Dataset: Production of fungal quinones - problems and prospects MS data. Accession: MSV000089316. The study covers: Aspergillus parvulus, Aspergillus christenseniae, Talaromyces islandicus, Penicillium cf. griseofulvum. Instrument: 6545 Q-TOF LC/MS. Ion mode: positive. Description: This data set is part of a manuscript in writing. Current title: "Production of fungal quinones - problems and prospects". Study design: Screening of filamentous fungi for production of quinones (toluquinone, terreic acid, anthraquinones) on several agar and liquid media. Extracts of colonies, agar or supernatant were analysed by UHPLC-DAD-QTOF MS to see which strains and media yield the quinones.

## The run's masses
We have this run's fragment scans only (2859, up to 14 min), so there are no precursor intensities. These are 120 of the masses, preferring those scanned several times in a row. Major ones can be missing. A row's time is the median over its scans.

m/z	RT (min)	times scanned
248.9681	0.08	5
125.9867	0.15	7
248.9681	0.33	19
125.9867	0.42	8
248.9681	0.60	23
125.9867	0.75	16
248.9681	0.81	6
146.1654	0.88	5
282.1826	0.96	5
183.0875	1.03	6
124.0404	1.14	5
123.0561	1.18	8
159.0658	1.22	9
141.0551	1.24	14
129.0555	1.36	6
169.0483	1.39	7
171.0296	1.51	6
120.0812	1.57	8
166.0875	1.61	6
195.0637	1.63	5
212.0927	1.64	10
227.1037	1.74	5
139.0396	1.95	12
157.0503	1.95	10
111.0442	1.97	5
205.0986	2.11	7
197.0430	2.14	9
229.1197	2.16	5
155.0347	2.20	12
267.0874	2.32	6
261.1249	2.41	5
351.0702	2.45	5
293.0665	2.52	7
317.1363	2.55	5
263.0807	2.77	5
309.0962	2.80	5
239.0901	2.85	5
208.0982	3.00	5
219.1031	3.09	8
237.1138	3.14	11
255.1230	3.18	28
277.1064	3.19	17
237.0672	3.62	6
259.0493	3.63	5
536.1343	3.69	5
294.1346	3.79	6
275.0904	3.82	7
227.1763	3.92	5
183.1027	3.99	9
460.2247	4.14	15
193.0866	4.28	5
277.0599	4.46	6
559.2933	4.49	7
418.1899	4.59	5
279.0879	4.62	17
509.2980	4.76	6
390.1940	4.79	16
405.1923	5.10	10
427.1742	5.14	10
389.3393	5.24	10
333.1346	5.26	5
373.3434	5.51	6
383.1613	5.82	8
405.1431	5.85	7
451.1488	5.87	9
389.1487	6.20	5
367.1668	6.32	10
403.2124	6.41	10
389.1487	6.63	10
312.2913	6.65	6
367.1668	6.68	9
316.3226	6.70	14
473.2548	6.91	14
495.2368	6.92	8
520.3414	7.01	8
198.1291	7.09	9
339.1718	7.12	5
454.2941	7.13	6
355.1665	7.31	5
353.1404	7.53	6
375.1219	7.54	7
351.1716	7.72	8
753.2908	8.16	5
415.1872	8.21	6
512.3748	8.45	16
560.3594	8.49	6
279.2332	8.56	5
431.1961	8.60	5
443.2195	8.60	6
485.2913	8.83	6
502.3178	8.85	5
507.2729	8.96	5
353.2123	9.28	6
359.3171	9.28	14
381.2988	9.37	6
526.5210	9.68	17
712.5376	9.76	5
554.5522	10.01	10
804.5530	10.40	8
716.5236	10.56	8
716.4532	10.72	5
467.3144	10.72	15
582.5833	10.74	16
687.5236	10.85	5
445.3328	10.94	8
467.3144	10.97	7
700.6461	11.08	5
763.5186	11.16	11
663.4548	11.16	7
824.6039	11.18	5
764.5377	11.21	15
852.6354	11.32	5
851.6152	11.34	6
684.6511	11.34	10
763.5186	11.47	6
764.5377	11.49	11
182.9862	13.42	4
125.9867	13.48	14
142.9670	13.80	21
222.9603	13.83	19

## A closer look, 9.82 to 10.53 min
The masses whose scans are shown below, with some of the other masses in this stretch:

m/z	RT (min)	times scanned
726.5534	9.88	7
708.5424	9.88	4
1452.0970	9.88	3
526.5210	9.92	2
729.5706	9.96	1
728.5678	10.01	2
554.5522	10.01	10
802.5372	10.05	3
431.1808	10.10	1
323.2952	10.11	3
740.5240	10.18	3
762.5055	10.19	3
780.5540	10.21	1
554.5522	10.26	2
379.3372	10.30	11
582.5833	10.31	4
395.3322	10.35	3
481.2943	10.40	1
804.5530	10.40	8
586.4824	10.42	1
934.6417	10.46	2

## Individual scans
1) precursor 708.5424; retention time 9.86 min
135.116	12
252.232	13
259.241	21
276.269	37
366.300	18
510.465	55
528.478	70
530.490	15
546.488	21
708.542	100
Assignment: Tentatively the lipid HexCer 35:4;O2 (C41H73NO8, [M+H]+).
Peak formulas, by exact mass: 135.116: C10H15+; 252.232: C16H30NO+; 259.241: C19H31+; 276.269: C19H34N+; 366.300: C22H40NO3+; 510.465: C35H60NO+; 528.478: C35H62NO2+; 530.490: C35H64NO2+; 546.488: C35H64NO3+; 708.542: C41H74NO8+ (precursor)

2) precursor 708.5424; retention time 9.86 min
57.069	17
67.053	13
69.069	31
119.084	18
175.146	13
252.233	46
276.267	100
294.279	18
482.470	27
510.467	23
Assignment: Tentatively the lipid HexCer 35:4;O2 (C41H73NO8, [M+H]+).
Peak formulas, by exact mass: 57.069: C4H9+; 67.053: C5H7+; 69.069: C5H9+; 119.084: C9H11+; 175.146: C13H19+; 276.267: C19H34N+; 294.279: C19H36NO+; 482.470: C34H60N+; 510.467: C35H60NO+

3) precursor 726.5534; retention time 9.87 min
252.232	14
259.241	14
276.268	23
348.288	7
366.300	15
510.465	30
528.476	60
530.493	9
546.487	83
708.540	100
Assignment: Likely the lipid HexCer 35:3;O3 (C41H75NO9, [M+H]+).
Peak formulas, by exact mass: 252.232: C16H30NO+; 259.241: C19H31+; 276.268: C19H34N+; 348.288: C22H38NO2+; 366.300: C22H40NO3+; 528.476: C35H62NO2+; 530.493: C35H64NO2+; 546.487: C35H64NO3+; 708.540: C41H74NO8+

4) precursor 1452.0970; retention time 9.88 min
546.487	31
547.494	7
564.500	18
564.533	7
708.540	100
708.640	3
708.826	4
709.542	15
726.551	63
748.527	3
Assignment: Appears at about the same time as scan 3, and the two masses fit one molecule, C41H75NO9, as [M+H]+ there and [2M+H]+ here. The ion is then C82H151N2O18+.

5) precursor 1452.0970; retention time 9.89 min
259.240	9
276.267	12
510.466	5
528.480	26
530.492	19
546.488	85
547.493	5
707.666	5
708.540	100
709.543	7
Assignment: Appears at about the same time as scan 3, and the two masses fit one molecule, C41H75NO9, as [M+H]+ there and [2M+H]+ here. The ion is then C82H151N2O18+.

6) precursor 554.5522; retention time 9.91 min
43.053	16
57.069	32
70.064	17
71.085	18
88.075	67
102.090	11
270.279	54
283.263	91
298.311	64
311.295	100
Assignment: The ion is C35H72NO3+.
Peak formulas, by exact mass: 43.053: C3H7+; 57.069: C4H9+; 71.085: C5H11+; 270.279: C17H36NO+; 283.263: C18H35O2+; 298.311: C19H40NO+; 311.295: C20H39O2+

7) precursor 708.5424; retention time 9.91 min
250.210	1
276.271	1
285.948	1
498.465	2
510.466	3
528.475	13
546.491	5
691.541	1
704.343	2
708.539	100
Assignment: Comes out with scan 3, and the two masses fit one molecule, C41H75NO9, as [M+H]+ there and [M+H-H2O]+ here. From this scan alone: Likely the lipid HexCer 35:4;O2 (C41H73NO8, [M+H]+).
Peak formulas, by exact mass: 498.465: C34H60NO+; 510.466: C35H60NO+; 528.475: C35H62NO2+; 708.539: C41H74NO8+ (precursor)

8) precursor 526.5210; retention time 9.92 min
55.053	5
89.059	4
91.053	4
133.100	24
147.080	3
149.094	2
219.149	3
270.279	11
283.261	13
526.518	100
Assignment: Tentative composition C33H68NO3+.
Possible structures for C33H67NO3 [M+H]+ (probability): CCCCCCCCCCCCCCCC(=O)OCCN(CCO)CCCCCCCCCCCCC (in silico), p=13%; something else, p=87%
Peak formulas, by exact mass: 55.053: C4H7+; 133.100: C10H13+; 149.094: C10H13O+; 270.279: C17H36NO+; 283.261: C18H35O2+; 526.518: C33H68NO3+ (precursor)

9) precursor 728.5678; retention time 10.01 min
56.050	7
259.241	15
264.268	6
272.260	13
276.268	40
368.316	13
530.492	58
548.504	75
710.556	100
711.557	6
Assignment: Ion C41H78NO9+, likely [M+H]+ of C41H77NO9; structure open. Likely class: Sphingolipids.
Peak formulas, by exact mass: 56.050: C3H6N+; 259.241: C19H31+; 264.268: C18H34N+; 272.260: C16H34NO2+; 276.268: C19H34N+; 368.316: C22H42NO3+; 530.492: C35H64NO2+; 548.504: C35H66NO3+; 710.556: C41H76NO8+

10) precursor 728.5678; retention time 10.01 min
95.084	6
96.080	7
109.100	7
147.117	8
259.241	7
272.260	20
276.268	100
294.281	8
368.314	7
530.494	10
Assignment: Likely the lipid HexCer 35:2;O3 (C41H77NO9, [M+H]+).
Peak formulas, by exact mass: 95.084: C7H11+; 96.080: C6H10N+; 147.117: C11H15+; 259.241: C19H31+; 272.260: C16H34NO2+; 276.268: C19H34N+; 368.314: C22H42NO3+; 530.494: C35H64NO2+

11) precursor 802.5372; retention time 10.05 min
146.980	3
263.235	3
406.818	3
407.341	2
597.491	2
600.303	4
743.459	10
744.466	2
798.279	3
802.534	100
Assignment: Tentative composition C44H78NNaO8P+. This scan alone may not settle the call.

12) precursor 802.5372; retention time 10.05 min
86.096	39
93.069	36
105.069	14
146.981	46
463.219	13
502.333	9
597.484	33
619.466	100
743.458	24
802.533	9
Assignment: Tentative composition C44H78NNaO8P+. Likely class: Glycerophospholipids.
Peak formulas, by exact mass: 86.096: C5H12N+; 93.069: C7H9+; 105.069: C8H9+; 146.981: C2H5NaO4P+; 463.219: C23H37NaO6P+; 743.458: C41H69NaO8P+; 802.533: C44H78NNaO8P+ (precursor)

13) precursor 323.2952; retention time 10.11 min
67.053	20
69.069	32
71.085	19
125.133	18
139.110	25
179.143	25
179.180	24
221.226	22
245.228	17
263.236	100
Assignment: Ion C21H39O2+, likely [M+H]+ of C21H38O2; structure open.
Peak formulas, by exact mass: 67.053: C5H7+; 69.069: C5H9+; 71.085: C5H11+; 125.133: C9H17+; 139.110: C9H15O+; 179.143: C12H19O+; 221.226: C16H29+; 263.236: C18H31O+

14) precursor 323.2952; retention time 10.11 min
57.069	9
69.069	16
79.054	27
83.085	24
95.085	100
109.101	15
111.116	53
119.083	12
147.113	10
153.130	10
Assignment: Likely the lipid FA 21:2 (C21H38O2, [M+H]+).
Peak formulas, by exact mass: 57.069: C4H9+; 69.069: C5H9+; 79.054: C6H7+; 83.085: C6H11+; 95.085: C7H11+; 109.101: C8H13+; 111.116: C8H15+

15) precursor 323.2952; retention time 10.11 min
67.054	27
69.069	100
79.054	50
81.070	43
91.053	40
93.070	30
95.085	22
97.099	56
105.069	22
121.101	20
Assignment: Tentatively the lipid FA 21:2 (C21H38O2, [M+H]+).
Peak formulas, by exact mass: 67.054: C5H7+; 69.069: C5H9+; 79.054: C6H7+; 81.070: C6H9+; 91.053: C7H7+; 93.070: C7H9+; 95.085: C7H11+; 105.069: C8H9+; 121.101: C9H13+

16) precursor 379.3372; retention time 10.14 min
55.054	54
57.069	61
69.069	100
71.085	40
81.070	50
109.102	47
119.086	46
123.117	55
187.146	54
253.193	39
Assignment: The ion is C28H43+. Likely class: Steroids and steroid derivatives. This scan alone may not settle the call.
Possible structures (probability): Ergosterol, CC(C)C(C)C=CC(C)C1CCC2C3=CC=C4CC(O)CCC4(C)C3CCC21C as [M+H-H2O]+, p=23%; CC(C)C(C)C=CC(C)C1CCC2C3C(O)C=C4CC(O)CCC4(C)C3CCC12C as [M+H-2H2O]+, p=7%; CC1=C(C=CC2=CCCC3(C)C2CCC3C(C)C=CC(C)C(C)C)CC(O)CC1 as [M+H-H2O]+, p=4%; ergosta-7,22-diene-3beta,6beta-diol, CC(C)C(C)C=CC(C)C1CCC2C3=CC(O)C4CC(O)CCC4(C)C3CCC21C as [M+H-2H2O]+, p=3%; something else, p=63%
Peak formulas, by exact mass: 55.054: C4H7+; 57.069: C4H9+; 69.069: C5H9+; 71.085: C5H11+; 81.070: C6H9+; 109.102: C8H13+; 119.086: C9H11+; 123.117: C9H15+; 187.146: C14H19+; 253.193: C19H25+

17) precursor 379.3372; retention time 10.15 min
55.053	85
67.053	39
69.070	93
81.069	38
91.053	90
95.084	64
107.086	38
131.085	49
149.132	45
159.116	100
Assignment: The ion is C28H43+. This scan alone may not settle the call.
Possible structures (probability): Ergosterol, CC(C)C(C)C=CC(C)C1CCC2C3=CC=C4CC(O)CCC4(C)C3CCC21C as [M+H-H2O]+, p=23%; CC(C)C(C)C=CC(C)C1CCC2C3C(O)C=C4CC(O)CCC4(C)C3CCC12C as [M+H-2H2O]+, p=7%; CC1=C(C=CC2=CCCC3(C)C2CCC3C(C)C=CC(C)C(C)C)CC(O)CC1 as [M+H-H2O]+, p=4%; ergosta-7,22-diene-3beta,6beta-diol, CC(C)C(C)C=CC(C)C1CCC2C3=CC(O)C4CC(O)CCC4(C)C3CCC21C as [M+H-2H2O]+, p=3%; something else, p=63%
Peak formulas, by exact mass: 55.053: C4H7+; 67.053: C5H7+; 69.070: C5H9+; 81.069: C6H9+; 91.053: C7H7+; 107.086: C8H11+; 131.085: C10H11+; 149.132: C11H17+; 159.116: C12H15+

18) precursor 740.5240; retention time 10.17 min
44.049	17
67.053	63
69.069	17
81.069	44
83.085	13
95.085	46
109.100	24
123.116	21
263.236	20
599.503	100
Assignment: Level 3: PE 36:4 | C41H74NO8P | [M+H]+.
Peak formulas, by exact mass: 44.049: C2H6N+; 67.053: C5H7+; 69.069: C5H9+; 81.069: C6H9+; 83.085: C6H11+; 95.085: C7H11+; 109.100: C8H13+; 123.116: C9H15+; 263.236: C18H31O+; 599.503: C39H67O4+

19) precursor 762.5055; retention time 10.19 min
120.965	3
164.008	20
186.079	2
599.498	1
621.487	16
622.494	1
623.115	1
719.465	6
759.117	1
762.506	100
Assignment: Elutes with scan 18, and together they fit one molecule, C41H74NO8P, as [M+H]+ there and [M+Na]+ here. The ion is then C41H74NNaO8P+.
Peak formulas, by exact mass: 164.008: C2H8NNaO4P+; 719.465: C39H69NaO8P+; 762.506: C41H74NNaO8P+ (precursor)

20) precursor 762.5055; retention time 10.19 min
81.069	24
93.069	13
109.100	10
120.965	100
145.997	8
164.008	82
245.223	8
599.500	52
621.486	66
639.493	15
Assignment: Elutes with scan 18, and the two masses fit one molecule, C41H74NO8P, as [M+H]+ there and [M+Na]+ here. So this ion is probably C41H74NNaO8P+.
Peak formulas, by exact mass: 81.069: C6H9+; 93.069: C7H9+; 109.100: C8H13+; 145.997: C2H6NNaO3P+; 164.008: C2H8NNaO4P+

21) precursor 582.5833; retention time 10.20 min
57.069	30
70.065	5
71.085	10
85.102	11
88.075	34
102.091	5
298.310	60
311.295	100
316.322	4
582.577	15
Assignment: The ion is C37H76NO3+.
Peak formulas, by exact mass: 57.069: C4H9+; 71.085: C5H11+; 85.102: C6H13+; 298.310: C19H40NO+; 311.295: C20H39O2+; 316.322: C19H42NO2+; 582.577: C37H76NO3+ (precursor)

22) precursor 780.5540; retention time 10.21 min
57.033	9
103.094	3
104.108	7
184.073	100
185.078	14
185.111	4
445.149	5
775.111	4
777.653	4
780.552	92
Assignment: PC 36:5, C44H78NO8P, [M+H]+; phosphatidylcholine by its class-specific fragments.
Peak formulas, by exact mass: 57.033: C3H5O+; 184.073: C5H15NO4P+; 780.552: C44H79NO8P+ (precursor)

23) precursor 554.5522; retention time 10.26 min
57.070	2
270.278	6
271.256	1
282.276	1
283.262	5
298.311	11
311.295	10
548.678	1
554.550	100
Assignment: Ranked ion formulas (unconfirmed): C35H72NO3+, score 0.82. The first would be C35H71NO3 as [M+H]+. Assuming C35H72NO3+: assigned product ions: 311.295 C20H39O2+, 298.311 C19H40NO+, 283.262 C18H35O2+, 282.276 C18H36NO+, 270.278 C17H36NO+, 57.070 C4H9+. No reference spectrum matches.

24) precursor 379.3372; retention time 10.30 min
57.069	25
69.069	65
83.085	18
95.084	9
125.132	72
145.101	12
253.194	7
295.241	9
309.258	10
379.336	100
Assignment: [M+H-H2O]+ of C28H44O; best candidate, uncertain: Ergosterol, CC(C)C(C)C=CC(C)C1CCC2C3=CC=C4CC(O)CCC4(C)C3CCC21C.
Possible structures for C28H44O [M+H-H2O]+ (probability): Ergosterol, CC(C)C(C)C=CC(C)C1CCC2C3=CC=C4CC(O)CCC4(C)C3CCC21C, p=70%; something else, p=30%
Peak formulas, by exact mass: 57.069: C4H9+; 69.069: C5H9+; 83.085: C6H11+; 95.084: C7H11+; 125.132: C9H17+; 145.101: C11H13+; 253.194: C19H25+; 295.241: C22H31+; 309.258: C23H33+; 379.336: C28H43+ (precursor)

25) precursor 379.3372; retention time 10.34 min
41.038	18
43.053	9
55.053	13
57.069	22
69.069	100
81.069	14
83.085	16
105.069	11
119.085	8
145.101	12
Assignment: The ion is C28H43+. This scan alone may not settle the call.
Possible structures (probability): Ergosterol, CC(C)C(C)C=CC(C)C1CCC2C3=CC=C4CC(O)CCC4(C)C3CCC21C as [M+H-H2O]+, p=23%; CC(C)C(C)C=CC(C)C1CCC2C3C(O)C=C4CC(O)CCC4(C)C3CCC12C as [M+H-2H2O]+, p=7%; CC1=C(C=CC2=CCCC3(C)C2CCC3C(C)C=CC(C)C(C)C)CC(O)CC1 as [M+H-H2O]+, p=4%; ergosta-7,22-diene-3beta,6beta-diol, CC(C)C(C)C=CC(C)C1CCC2C3=CC(O)C4CC(O)CCC4(C)C3CCC21C as [M+H-2H2O]+, p=3%; something else, p=63%
Peak formulas, by exact mass: 41.038: C3H5+; 43.053: C3H7+; 55.053: C4H7+; 57.069: C4H9+; 69.069: C5H9+; 81.069: C6H9+; 83.085: C6H11+; 105.069: C8H9+; 119.085: C9H11+; 145.101: C11H13+

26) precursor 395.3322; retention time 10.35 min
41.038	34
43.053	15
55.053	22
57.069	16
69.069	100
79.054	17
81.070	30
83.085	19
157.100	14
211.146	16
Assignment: Ion C28H43O+, likely [M+H]+ of C28H42O; structure open.
Peak formulas, by exact mass: 41.038: C3H5+; 43.053: C3H7+; 55.053: C4H7+; 57.069: C4H9+; 69.069: C5H9+; 79.054: C6H7+; 81.070: C6H9+; 83.085: C6H11+; 157.100: C12H13+

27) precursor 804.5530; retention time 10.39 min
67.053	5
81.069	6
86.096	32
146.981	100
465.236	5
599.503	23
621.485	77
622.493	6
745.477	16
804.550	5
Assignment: Ion C44H80NNaO8P+, likely [M+Na]+ of C44H80NO8P; structure open. Likely class: Glycerophospholipids.
Peak formulas, by exact mass: 67.053: C5H7+; 81.069: C6H9+; 86.096: C5H12N+; 146.981: C2H5NaO4P+; 745.477: C41H71NaO8P+; 804.550: C44H80NNaO8P+ (precursor)

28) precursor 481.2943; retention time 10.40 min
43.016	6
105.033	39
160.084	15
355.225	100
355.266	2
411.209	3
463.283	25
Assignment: Formula: undetermined. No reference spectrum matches.

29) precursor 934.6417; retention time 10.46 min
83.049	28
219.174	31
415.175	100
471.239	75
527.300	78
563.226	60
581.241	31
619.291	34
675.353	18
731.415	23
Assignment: Tentative composition C56H88NO10+.
Peak formulas, by exact mass: 83.049: C5H7O+; 219.174: C15H23O+; 415.175: C23H27O7+; 527.300: C31H43O7+; 581.241: C32H37O10+

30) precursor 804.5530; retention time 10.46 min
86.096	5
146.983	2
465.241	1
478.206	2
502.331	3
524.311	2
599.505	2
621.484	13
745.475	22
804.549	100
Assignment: Ion C44H80NNaO8P+, likely [M+Na]+ of C44H80NO8P; structure open. Likely class: Glycerophospholipids.
Peak formulas, by exact mass: 86.096: C5H12N+; 146.983: C4H4O4P+; 745.475: C41H71NaO8P+; 804.549: C44H80NNaO8P+ (precursor)

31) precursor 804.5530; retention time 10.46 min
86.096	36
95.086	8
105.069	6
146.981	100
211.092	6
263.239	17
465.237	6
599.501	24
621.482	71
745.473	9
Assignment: Ion C44H80NNaO8P+, likely [M+Na]+ of C44H80NO8P; structure open. Likely class: Glycerophospholipids. This scan alone may not settle the call.
Peak formulas, by exact mass: 86.096: C5H12N+; 95.086: C7H11+; 105.069: C8H9+; 146.981: C2H5NaO4P+; 211.092: C9H16NaO4+; 745.473: C41H71NaO8P+

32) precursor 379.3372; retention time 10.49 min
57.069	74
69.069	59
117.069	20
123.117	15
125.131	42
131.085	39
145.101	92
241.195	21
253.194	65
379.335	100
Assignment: Tentative composition C28H43+. Likely class: Steroids and steroid derivatives.
Peak formulas, by exact mass: 57.069: C4H9+; 69.069: C5H9+; 117.069: C9H9+; 123.117: C9H15+; 125.131: C9H17+; 131.085: C10H11+; 145.101: C11H13+; 241.195: C18H25+; 253.194: C19H25+; 379.335: C28H43+ (precursor)

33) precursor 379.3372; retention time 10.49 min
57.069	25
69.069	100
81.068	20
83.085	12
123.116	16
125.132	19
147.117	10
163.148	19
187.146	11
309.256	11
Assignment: [M+H-H2O]+ of C28H44O; best candidate, uncertain: Ergosterol, CC(C)C(C)C=CC(C)C1CCC2C3=CC=C4CC(O)CCC4(C)C3CCC21C. This scan alone may not settle the call.
Possible structures for C28H44O [M+H-H2O]+ (probability): Ergosterol, CC(C)C(C)C=CC(C)C1CCC2C3=CC=C4CC(O)CCC4(C)C3CCC21C, p=68%; something else, p=32%
Peak formulas, by exact mass: 57.069: C4H9+; 69.069: C5H9+; 83.085: C6H11+; 123.116: C9H15+; 125.132: C9H17+; 147.117: C11H15+; 163.148: C12H19+; 309.256: C23H33+

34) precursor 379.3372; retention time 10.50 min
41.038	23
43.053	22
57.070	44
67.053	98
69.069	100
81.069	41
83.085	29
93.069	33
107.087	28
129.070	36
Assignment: The ion is C28H43+. Likely class: Steroids and steroid derivatives. This scan alone may not settle the call.
Possible structures (probability): Ergosterol, CC(C)C(C)C=CC(C)C1CCC2C3=CC=C4CC(O)CCC4(C)C3CCC21C as [M+H-H2O]+, p=23%; CC(C)C(C)C=CC(C)C1CCC2C3C(O)C=C4CC(O)CCC4(C)C3CCC12C as [M+H-2H2O]+, p=7%; CC1=C(C=CC2=CCCC3(C)C2CCC3C(C)C=CC(C)C(C)C)CC(O)CC1 as [M+H-H2O]+, p=4%; ergosta-7,22-diene-3beta,6beta-diol, CC(C)C(C)C=CC(C)C1CCC2C3=CC(O)C4CC(O)CCC4(C)C3CCC21C as [M+H-2H2O]+, p=3%; something else, p=63%
Peak formulas, by exact mass: 41.038: C3H5+; 43.053: C3H7+; 57.070: C4H9+; 67.053: C5H7+; 69.069: C5H9+; 81.069: C6H9+; 83.085: C6H11+; 93.069: C7H9+; 129.070: C10H9+

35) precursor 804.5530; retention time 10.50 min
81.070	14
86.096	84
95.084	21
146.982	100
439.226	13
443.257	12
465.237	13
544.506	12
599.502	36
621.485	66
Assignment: Ion C44H80NNaO8P+, likely [M+Na]+ of C44H80NO8P; structure open. Likely class: Glycerophospholipids. This scan alone may not settle the call.
Peak formulas, by exact mass: 81.070: C6H9+; 86.096: C5H12N+; 95.084: C7H11+; 146.982: C2H5NaO4P+

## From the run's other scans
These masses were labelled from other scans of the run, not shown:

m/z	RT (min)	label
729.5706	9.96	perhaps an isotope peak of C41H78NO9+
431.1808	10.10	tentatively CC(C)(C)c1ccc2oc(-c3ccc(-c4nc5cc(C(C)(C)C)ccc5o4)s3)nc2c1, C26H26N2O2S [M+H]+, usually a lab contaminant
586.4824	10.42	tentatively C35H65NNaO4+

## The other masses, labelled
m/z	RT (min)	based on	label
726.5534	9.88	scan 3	likely HexCer 35:3;O3, C41H75NO9 [M+H]+
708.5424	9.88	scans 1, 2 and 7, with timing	likely HexCer 35:4;O2, C41H73NO8 [M+H]+, though it may just be [M+H-H2O]+ of the molecule that gives 726.5534 (likely HexCer 35:3;O3)
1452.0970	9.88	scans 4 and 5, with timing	probably [2M+H]+ of the molecule that gives 726.5534 (likely HexCer 35:3;O3)
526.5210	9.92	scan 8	tentatively C33H68NO3+
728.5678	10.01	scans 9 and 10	likely HexCer 35:2;O3, C41H77NO9 [M+H]+
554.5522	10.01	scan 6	C35H72NO3+
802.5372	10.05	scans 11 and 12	tentatively C44H78NNaO8P+
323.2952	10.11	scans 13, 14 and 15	likely FA 21:2, C21H38O2 [M+H]+
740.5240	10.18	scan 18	PE 36:4, C41H74NO8P [M+H]+
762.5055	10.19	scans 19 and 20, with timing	probably [M+Na]+ of the molecule that gives 740.5240 (PE 36:4)
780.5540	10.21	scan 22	PC 36:5, C44H78NO8P [M+H]+
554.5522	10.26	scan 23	unassigned
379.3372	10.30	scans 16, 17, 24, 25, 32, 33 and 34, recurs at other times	tentatively Ergosterol, C28H44O [M+H-H2O]+ (perhaps background, or a peak's tail)
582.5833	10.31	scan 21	C37H76NO3+
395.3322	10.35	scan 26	probably C28H42O [M+H]+
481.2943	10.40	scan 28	unassigned
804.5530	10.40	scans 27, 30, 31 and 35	probably C44H80NO8P [M+Na]+
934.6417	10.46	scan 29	tentatively C56H88NO10+

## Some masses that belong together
- At 9.88 min, 2 masses probably come from one molecule, likely HexCer 35:3;O3 (C41H75NO9): 726.5534 [M+H]+ and 1452.0970 [2M+H]+.
- At 10.18 min, 2 masses probably come from one molecule, PE 36:4 (C41H74NO8P): 740.5240 [M+H]+ and 762.5055 [M+Na]+.